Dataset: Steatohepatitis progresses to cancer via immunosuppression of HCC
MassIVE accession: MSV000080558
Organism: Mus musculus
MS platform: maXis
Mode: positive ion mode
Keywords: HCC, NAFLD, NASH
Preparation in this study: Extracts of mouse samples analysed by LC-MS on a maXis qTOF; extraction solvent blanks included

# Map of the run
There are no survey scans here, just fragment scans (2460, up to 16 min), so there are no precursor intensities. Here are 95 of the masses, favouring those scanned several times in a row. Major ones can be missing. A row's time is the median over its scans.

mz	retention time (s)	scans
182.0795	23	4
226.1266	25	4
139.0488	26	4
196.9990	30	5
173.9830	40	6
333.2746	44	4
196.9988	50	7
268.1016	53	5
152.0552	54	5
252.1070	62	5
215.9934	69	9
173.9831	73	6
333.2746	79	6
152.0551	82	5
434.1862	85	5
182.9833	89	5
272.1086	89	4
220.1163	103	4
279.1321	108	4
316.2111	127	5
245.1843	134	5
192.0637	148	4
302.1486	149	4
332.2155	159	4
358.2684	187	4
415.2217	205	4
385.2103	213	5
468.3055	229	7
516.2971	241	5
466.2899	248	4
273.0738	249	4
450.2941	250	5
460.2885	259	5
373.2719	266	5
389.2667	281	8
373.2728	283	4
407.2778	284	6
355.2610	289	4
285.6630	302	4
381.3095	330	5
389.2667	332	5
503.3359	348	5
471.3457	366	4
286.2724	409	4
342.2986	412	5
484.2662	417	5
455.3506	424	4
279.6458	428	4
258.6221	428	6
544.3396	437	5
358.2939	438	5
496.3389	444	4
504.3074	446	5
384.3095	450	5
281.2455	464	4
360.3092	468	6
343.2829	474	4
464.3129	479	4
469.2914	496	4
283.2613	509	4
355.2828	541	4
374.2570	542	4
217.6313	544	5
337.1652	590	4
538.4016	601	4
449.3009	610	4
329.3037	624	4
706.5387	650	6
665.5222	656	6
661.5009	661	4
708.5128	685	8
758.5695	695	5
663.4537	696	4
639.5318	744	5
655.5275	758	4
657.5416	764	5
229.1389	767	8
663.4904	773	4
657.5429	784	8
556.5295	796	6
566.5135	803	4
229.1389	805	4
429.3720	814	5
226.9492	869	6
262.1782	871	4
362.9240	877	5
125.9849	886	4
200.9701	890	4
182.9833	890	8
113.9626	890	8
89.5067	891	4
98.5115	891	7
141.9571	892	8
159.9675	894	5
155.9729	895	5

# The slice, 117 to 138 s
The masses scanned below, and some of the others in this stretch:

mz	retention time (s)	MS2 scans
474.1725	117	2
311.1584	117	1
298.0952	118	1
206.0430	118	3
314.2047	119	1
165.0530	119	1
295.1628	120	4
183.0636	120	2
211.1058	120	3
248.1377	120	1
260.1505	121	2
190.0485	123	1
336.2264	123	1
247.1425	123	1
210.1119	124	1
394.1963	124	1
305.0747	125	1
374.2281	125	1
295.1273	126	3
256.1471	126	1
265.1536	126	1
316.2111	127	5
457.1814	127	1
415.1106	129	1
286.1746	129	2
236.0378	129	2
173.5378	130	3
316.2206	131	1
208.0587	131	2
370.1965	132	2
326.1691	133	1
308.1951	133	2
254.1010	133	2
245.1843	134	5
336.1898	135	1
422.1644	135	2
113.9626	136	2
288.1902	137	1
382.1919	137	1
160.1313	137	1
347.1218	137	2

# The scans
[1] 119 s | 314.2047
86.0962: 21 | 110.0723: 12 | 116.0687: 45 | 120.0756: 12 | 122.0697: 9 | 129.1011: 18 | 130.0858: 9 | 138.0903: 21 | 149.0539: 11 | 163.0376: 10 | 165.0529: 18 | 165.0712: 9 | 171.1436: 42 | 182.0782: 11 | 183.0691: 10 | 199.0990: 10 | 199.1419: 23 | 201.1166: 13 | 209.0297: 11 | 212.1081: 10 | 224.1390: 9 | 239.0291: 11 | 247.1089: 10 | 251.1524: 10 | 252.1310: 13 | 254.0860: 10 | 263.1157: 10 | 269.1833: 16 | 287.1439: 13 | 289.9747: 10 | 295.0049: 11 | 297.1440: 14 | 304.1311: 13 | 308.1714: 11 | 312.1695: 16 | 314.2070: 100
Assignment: Ion C15H28N3O4+, likely [M+H]+ of C15H27N3O4; structure open. This scan alone may not settle the call.
Fragment ions:
  86.0962 C5H12N+
  116.0687 C5H10NO2+
  120.0756 C3H10N3O2+
  122.0697 C6H8N3+
  129.1011 C6H13N2O+
  130.0858 C6H12NO2+
  138.0903 C8H12NO+
  149.0539 C4H9N2O4+
  163.0376 C9H7O3+
  165.0529 C9H9O3+
  182.0782 C9H12NO3+
  199.1419 C10H19N2O2+
  252.1310 C12H18N3O3+
  269.1833 C14H25N2O3+ loss of CH3NO
  314.2070 precursor

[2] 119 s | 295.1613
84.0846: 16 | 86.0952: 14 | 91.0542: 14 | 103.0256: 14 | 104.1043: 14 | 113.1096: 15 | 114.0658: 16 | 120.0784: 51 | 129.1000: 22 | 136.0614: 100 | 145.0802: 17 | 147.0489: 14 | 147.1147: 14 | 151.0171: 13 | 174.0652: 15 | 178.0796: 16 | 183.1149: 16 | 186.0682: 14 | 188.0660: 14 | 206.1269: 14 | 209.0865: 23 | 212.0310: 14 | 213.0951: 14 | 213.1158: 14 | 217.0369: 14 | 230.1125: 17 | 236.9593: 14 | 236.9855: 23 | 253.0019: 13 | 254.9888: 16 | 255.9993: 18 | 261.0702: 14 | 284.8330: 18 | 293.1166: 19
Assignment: By mass alone: 91.0542 C7H7+, 86.0952 C5H12N+. No confident formula. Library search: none.

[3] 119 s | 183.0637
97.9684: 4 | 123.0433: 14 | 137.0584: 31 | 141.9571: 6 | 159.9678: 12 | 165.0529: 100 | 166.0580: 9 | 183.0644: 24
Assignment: Tentatively 3,5-Dihydroxyphenylpropionoic acid, O=C(O)CCc1cc(O)cc(O)c1 (C9H10O4, [M+H]+).
Fragment ions:
  123.0433 C7H7O2+ loss of C2H4O2
  137.0584 C8H9O2+ loss of CH2O2
  165.0529 C9H9O3+ loss of H2O
  183.0644 precursor
Ranked candidates for C9H10O4 [M+H]+:
  3,5-Dihydroxyphenylpropionoic acid, O=C(O)CCc1cc(O)cc(O)c1 61%
  none of these 39%

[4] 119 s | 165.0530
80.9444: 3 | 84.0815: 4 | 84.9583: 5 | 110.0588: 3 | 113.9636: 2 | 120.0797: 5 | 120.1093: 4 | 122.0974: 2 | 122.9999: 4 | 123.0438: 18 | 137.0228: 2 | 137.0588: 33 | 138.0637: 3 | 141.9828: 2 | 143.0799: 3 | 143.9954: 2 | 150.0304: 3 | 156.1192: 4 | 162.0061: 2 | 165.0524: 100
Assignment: Comes out with scan 3, and the two masses fit one molecule, C9H10O4, as [M+H]+ there and [M+H-H2O]+ here. Going by this scan only: No confident formula. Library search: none.

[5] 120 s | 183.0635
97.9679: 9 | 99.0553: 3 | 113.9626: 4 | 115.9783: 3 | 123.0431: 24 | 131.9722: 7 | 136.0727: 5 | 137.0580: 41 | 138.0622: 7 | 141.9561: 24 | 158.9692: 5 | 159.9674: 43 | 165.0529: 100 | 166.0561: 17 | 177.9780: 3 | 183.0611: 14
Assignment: Ion formula C9H11O4+; adduct and structure open. Class: Phenylpropanoic acids.
Fragment ions:
  123.0431 C7H7O2+ loss of C2H4O2
  137.0580 C8H9O2+ loss of CH2O2
  165.0529 C9H9O3+ loss of H2O
Ranked candidates for C9H10O4 [M+H]+:
  3,5-Dihydroxyphenylpropionoic acid, O=C(O)CCc1cc(O)cc(O)c1 39%
  Dihydrocaffeic acid, O=C(O)CCc1ccc(O)c(O)c1 13%
  none of these 48%

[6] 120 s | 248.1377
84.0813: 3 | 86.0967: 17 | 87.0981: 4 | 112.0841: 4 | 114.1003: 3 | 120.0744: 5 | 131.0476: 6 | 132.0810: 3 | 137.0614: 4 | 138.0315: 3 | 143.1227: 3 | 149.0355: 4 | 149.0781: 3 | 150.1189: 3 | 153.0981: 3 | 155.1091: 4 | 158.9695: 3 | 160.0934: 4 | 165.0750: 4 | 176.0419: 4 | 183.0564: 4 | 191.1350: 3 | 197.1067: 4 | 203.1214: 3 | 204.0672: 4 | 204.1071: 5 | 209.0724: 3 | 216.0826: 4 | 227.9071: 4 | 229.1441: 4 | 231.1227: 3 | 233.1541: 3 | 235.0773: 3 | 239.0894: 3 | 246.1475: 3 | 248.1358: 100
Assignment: By mass alone: 114.1003 C5H12N3+, 86.0967 C5H12N+, 84.0813 C5H10N+. No confident formula. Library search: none.

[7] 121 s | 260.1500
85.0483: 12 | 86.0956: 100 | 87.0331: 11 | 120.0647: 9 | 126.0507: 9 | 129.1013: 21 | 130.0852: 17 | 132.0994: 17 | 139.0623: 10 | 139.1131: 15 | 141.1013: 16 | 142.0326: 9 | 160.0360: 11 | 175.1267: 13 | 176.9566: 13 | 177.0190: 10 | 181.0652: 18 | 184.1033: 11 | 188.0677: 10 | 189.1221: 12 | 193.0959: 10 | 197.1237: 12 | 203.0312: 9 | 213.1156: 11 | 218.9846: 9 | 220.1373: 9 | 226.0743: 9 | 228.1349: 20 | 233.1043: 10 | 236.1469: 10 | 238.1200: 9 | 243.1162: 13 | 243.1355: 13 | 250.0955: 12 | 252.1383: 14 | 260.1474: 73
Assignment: By mass alone: 120.0647 C4H10NO3+, 86.0956 C5H12N+. Tentative formulas, best first: C12H22NO5+, score 0.09. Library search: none.

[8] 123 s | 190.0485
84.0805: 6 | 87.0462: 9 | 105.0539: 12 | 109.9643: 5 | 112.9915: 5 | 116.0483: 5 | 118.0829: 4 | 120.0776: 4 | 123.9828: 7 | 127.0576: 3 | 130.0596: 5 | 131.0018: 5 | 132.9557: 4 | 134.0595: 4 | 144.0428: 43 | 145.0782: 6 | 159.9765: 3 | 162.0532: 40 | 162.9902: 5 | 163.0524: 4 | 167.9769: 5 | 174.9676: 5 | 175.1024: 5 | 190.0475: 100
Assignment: Ion C10H8NO3+, likely [M+H]+ of C10H7NO3; structure open.
Fragment ions:
  116.0483 C8H6N+ loss of C2H2O3
  134.0595 C8H8NO+ loss of C2O2
  144.0428 C9H6NO+ loss of CH2O2
  162.0532 C9H8NO2+ loss of CO
  190.0475 precursor
Ranked candidates for C10H7NO3 [M+H]+:
  8-hydroxy-2-quinolinecarboxylic acid, O=C(O)c1ccc2cccc(O)c2n1 11%
  Kynurenic acid, O=C(O)c1cc(=O)c2ccccc2[nH]1 5%
  none of these 84%

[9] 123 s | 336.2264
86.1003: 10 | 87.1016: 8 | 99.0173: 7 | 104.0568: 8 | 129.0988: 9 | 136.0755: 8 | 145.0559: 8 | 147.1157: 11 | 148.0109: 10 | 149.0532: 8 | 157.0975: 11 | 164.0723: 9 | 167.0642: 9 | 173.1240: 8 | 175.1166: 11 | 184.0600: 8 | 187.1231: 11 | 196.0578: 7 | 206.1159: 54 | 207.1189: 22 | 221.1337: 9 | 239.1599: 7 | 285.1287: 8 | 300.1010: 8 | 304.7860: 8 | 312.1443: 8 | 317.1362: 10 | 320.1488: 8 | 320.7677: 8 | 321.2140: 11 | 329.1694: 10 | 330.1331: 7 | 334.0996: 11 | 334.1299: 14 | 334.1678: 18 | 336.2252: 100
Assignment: Ion formula C18H30N3O3+; adduct and structure open. This scan alone may not settle the call.

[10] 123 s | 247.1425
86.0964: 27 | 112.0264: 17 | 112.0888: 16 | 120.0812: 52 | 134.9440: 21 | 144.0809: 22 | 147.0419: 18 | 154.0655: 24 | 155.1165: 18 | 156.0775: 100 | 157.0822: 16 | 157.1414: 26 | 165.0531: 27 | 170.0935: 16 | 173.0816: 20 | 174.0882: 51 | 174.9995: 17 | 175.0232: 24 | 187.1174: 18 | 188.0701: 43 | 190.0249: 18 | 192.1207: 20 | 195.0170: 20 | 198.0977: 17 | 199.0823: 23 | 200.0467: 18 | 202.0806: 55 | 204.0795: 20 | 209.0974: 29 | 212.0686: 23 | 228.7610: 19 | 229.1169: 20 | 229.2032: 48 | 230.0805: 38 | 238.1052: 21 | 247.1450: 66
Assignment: Precursor loses C3H9NO2 to 156.0775. By mass alone: 86.0964 C5H12N+. No confident formula. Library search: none.

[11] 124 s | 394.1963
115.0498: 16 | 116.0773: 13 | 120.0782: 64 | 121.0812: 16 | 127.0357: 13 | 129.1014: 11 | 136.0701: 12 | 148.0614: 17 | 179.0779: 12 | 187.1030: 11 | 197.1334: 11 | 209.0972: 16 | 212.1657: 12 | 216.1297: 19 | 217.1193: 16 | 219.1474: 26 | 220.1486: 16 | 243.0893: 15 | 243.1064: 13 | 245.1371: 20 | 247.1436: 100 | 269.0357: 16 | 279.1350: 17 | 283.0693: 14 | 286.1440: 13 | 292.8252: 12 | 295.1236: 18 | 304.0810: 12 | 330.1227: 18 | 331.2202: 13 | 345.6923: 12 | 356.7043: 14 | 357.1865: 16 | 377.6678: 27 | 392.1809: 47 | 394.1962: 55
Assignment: Ion formula probably C19H28N3O6+. Another ion of the same compound would help confirm this.
Fragment ions:
  115.0498 C4H7N2O2+
  129.1014 C6H13N2O+
  136.0701 C3H10N3O3+
  217.1193 C14H17O2+
  219.1474 C13H19N2O+
  245.1371 C12H21O5+
  247.1436 C14H19N2O2+
  286.1440 C17H20NO3+
  295.1236 C14H19N2O5+ loss of C5H9NO
  394.1962 precursor

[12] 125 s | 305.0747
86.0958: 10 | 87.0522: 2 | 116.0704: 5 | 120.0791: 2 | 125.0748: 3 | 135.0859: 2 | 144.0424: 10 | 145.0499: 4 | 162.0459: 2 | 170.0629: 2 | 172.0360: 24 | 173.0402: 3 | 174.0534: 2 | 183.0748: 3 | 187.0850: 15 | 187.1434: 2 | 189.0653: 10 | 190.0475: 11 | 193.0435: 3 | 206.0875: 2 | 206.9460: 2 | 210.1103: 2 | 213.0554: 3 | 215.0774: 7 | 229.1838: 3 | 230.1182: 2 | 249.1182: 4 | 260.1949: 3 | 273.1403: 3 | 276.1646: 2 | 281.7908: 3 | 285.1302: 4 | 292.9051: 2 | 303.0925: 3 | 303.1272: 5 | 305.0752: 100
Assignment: Ion formula probably C14H13N2O6+. This scan alone may not settle the call.
Fragment ions:
  120.0791 C8H10N+
  144.0424 C9H6NO+
  174.0534 C10H8NO2+
  187.0850 C11H11N2O+
  189.0653 C10H9N2O2+
  190.0475 C10H8NO3+
  305.0752 precursor
Ranked candidates for C14H12N2O6 [M+H]+:
  2-(2-oxo-1,2-dihydroquinoline-4-carboxamido)succinic acid, O=C(O)CC(NC(=O)c1cc(O)nc2ccccc12)C(=O)O 15%
  O=C(O)C=CC(=O)Nc1cccc(NC(=O)C=CC(=O)O)c1 8%
  none of these 77%

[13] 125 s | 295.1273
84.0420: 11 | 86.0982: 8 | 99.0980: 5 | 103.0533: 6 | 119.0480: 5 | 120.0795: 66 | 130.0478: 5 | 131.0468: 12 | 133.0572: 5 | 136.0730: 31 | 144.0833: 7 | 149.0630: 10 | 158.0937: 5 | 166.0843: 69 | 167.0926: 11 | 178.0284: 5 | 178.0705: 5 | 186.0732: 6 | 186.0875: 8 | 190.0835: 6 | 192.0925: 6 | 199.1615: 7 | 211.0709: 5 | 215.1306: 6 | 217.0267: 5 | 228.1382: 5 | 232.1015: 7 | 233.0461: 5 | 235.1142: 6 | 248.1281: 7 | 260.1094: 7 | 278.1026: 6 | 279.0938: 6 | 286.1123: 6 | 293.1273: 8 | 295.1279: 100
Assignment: C14H18N2O5, [M+H]+: Glutamylphenylalanine or an isomer (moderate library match). C(CC(N)C(=O)O)C(=O)NC(Cc1ccccc1)C(=O)O. Compound class: Organic acids and derivatives / Carboxylic acids and derivatives.
Fragment ions:
  103.0533 C8H7+
  120.0795 C8H10N+
  130.0478 C5H8NO3+
  131.0468 C9H7O+
  166.0843 C9H12NO2+
  295.1279 precursor

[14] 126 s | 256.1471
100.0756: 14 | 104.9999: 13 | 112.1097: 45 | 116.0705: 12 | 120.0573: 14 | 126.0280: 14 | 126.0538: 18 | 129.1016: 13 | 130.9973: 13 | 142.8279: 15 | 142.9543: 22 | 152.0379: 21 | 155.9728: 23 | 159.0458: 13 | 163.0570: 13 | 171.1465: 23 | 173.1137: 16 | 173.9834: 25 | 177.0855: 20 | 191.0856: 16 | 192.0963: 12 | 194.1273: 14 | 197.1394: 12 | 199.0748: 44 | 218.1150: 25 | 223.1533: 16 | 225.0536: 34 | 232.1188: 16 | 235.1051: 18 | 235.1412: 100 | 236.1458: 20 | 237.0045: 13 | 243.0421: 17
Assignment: By mass alone: 112.1097 C7H14N+. No confident formula. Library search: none.

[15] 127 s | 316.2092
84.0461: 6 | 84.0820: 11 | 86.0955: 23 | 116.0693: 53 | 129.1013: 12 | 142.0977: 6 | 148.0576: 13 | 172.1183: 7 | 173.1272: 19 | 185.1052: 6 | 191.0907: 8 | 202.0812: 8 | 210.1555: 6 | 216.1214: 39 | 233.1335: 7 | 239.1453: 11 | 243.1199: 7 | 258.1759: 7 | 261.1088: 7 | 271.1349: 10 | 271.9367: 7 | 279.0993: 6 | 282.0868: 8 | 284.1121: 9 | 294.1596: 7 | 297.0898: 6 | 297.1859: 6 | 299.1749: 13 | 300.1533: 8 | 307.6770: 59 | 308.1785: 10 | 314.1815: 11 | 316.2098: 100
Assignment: Ion formula probably C16H30NO5+. This scan alone may not settle the call.

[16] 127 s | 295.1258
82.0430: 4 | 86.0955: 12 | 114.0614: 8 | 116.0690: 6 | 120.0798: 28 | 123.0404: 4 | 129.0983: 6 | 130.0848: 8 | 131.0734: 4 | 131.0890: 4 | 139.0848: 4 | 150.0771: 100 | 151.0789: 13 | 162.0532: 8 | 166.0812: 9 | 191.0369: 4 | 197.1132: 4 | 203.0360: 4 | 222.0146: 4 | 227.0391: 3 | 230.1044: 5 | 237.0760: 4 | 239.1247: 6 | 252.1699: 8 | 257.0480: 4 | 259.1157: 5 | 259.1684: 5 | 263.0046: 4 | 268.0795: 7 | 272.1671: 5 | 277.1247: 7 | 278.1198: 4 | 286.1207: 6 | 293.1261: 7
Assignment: Ion C14H19N2O5+, likely [M+H]+ of C14H18N2O5; structure open. Class: Carboxylic acids and derivatives. This scan alone may not settle the call.
Fragment ions:
  86.0955 C5H12N+
  116.0690 C5H10NO2+
  120.0798 C8H10N+
  130.0848 C6H12NO2+
  139.0848 C7H11N2O+
  162.0532 C9H8NO2+
  239.1247 C13H19O4+ loss of CN2O
Ranked candidates for C14H18N2O5 [M+H]+:
  Glutamylphenylalanine, NC(CCC(=O)NC(Cc1ccccc1)C(=O)O)C(=O)O 29%
  CC(=O)NC(CO)C(=O)NC(Cc1ccccc1)C(=O)O 3%
  none of these 68%

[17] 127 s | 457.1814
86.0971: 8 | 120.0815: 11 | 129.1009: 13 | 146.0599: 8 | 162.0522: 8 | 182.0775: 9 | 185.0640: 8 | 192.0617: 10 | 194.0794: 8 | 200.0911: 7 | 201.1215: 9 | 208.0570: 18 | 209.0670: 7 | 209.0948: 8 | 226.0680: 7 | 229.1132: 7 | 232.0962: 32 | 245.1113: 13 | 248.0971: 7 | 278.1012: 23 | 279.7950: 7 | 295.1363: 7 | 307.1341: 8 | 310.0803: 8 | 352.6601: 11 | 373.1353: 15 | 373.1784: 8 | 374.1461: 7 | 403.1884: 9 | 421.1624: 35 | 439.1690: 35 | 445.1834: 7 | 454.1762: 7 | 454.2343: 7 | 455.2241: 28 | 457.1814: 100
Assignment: Precursor loses H2O to 439.1690. By mass alone: 86.0971 C5H12N+. No confident formula. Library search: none.

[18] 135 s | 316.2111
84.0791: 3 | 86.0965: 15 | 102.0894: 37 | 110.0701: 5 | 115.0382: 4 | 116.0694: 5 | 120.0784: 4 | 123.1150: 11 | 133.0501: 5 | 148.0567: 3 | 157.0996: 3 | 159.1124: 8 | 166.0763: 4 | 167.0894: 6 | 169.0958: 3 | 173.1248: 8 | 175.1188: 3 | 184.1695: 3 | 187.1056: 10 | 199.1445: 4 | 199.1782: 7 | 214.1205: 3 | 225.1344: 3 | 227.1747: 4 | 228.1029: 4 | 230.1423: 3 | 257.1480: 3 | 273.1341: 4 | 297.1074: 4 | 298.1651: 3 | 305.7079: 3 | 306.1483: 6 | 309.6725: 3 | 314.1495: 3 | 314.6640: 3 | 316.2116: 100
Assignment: Ion C16H30NO5+, likely [M+H]+ of C16H29NO5; structure open. This scan alone may not settle the call.
Fragment ions:
  84.0791 C5H10N+
  86.0965 C5H12N+
  102.0894 C5H12NO+
  115.0382 C5H7O3+
  116.0694 C5H10NO2+
  120.0784 C8H10N+
  123.1150 C9H15+
  157.0996 C12H13+
  167.0894 C6H15O5+
  184.1695 C11H22NO+
  214.1205 C14H16NO+
  316.2116 precursor
Ranked candidates for C16H29NO5 [M+H]+:
  COC(=O)CCC(=O)OCCN1C(C)(C)CC(O)CC1(C)C 28%
  C=C(CC(=O)OC)OOCCN1C(C)(C)CC(O)CC1(C)C 11%
  none of these 61%

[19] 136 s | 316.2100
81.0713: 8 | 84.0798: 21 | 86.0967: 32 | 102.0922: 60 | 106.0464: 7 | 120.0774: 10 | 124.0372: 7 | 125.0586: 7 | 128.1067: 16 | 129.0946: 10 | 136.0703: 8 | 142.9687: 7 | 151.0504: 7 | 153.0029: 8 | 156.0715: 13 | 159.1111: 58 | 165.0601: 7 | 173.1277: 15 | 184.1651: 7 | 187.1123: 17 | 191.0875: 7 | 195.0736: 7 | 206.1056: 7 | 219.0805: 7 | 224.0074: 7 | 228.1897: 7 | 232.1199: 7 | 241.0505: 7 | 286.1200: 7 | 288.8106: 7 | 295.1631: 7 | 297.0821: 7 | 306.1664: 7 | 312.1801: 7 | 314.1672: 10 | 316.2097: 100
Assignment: Ion formula probably C16H30NO5+. This scan alone may not settle the call.

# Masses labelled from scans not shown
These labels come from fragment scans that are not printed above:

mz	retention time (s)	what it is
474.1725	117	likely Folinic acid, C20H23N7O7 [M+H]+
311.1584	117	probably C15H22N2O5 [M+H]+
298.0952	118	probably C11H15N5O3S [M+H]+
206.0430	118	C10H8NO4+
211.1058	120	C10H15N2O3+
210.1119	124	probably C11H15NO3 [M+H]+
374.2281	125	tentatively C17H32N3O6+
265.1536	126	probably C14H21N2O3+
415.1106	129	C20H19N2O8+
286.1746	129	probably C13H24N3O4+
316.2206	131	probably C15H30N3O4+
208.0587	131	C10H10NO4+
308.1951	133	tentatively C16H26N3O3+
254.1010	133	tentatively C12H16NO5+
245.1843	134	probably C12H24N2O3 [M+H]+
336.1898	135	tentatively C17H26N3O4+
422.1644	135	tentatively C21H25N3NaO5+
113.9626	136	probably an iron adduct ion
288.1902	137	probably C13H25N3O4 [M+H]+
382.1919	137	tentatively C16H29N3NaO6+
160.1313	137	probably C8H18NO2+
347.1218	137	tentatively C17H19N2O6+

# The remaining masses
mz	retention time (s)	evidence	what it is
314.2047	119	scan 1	probably C15H27N3O4 [M+H]+
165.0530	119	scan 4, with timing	probably [M+H-H2O]+ of the molecule that gives 183.0636 (tentatively 3,5-Dihydroxyphenylpropionoic acid)
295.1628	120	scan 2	no label
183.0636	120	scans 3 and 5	tentatively 3,5-Dihydroxyphenylpropionoic acid, C9H10O4 [M+H]+
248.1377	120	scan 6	no label
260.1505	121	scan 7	no label
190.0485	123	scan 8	probably C10H7NO3 [M+H]+
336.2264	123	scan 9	probably C18H30N3O3+
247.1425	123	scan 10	no label
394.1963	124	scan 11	tentatively C19H28N3O6+
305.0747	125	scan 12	tentatively C14H13N2O6+
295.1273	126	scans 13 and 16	tentatively Glutamylphenylalanine or an isomer, C14H18N2O5 [M+H]+
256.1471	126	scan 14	no label
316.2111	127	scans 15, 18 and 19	probably C16H29NO5 [M+H]+
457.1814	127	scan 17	no label
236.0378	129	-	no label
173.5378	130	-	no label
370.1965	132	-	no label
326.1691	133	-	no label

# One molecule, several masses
- At 120 s, 2 masses probably come from one molecule, tentatively 3,5-Dihydroxyphenylpropionoic acid (C9H10O4): 183.0636 [M+H]+ and 165.0530 [M+H-H2O]+.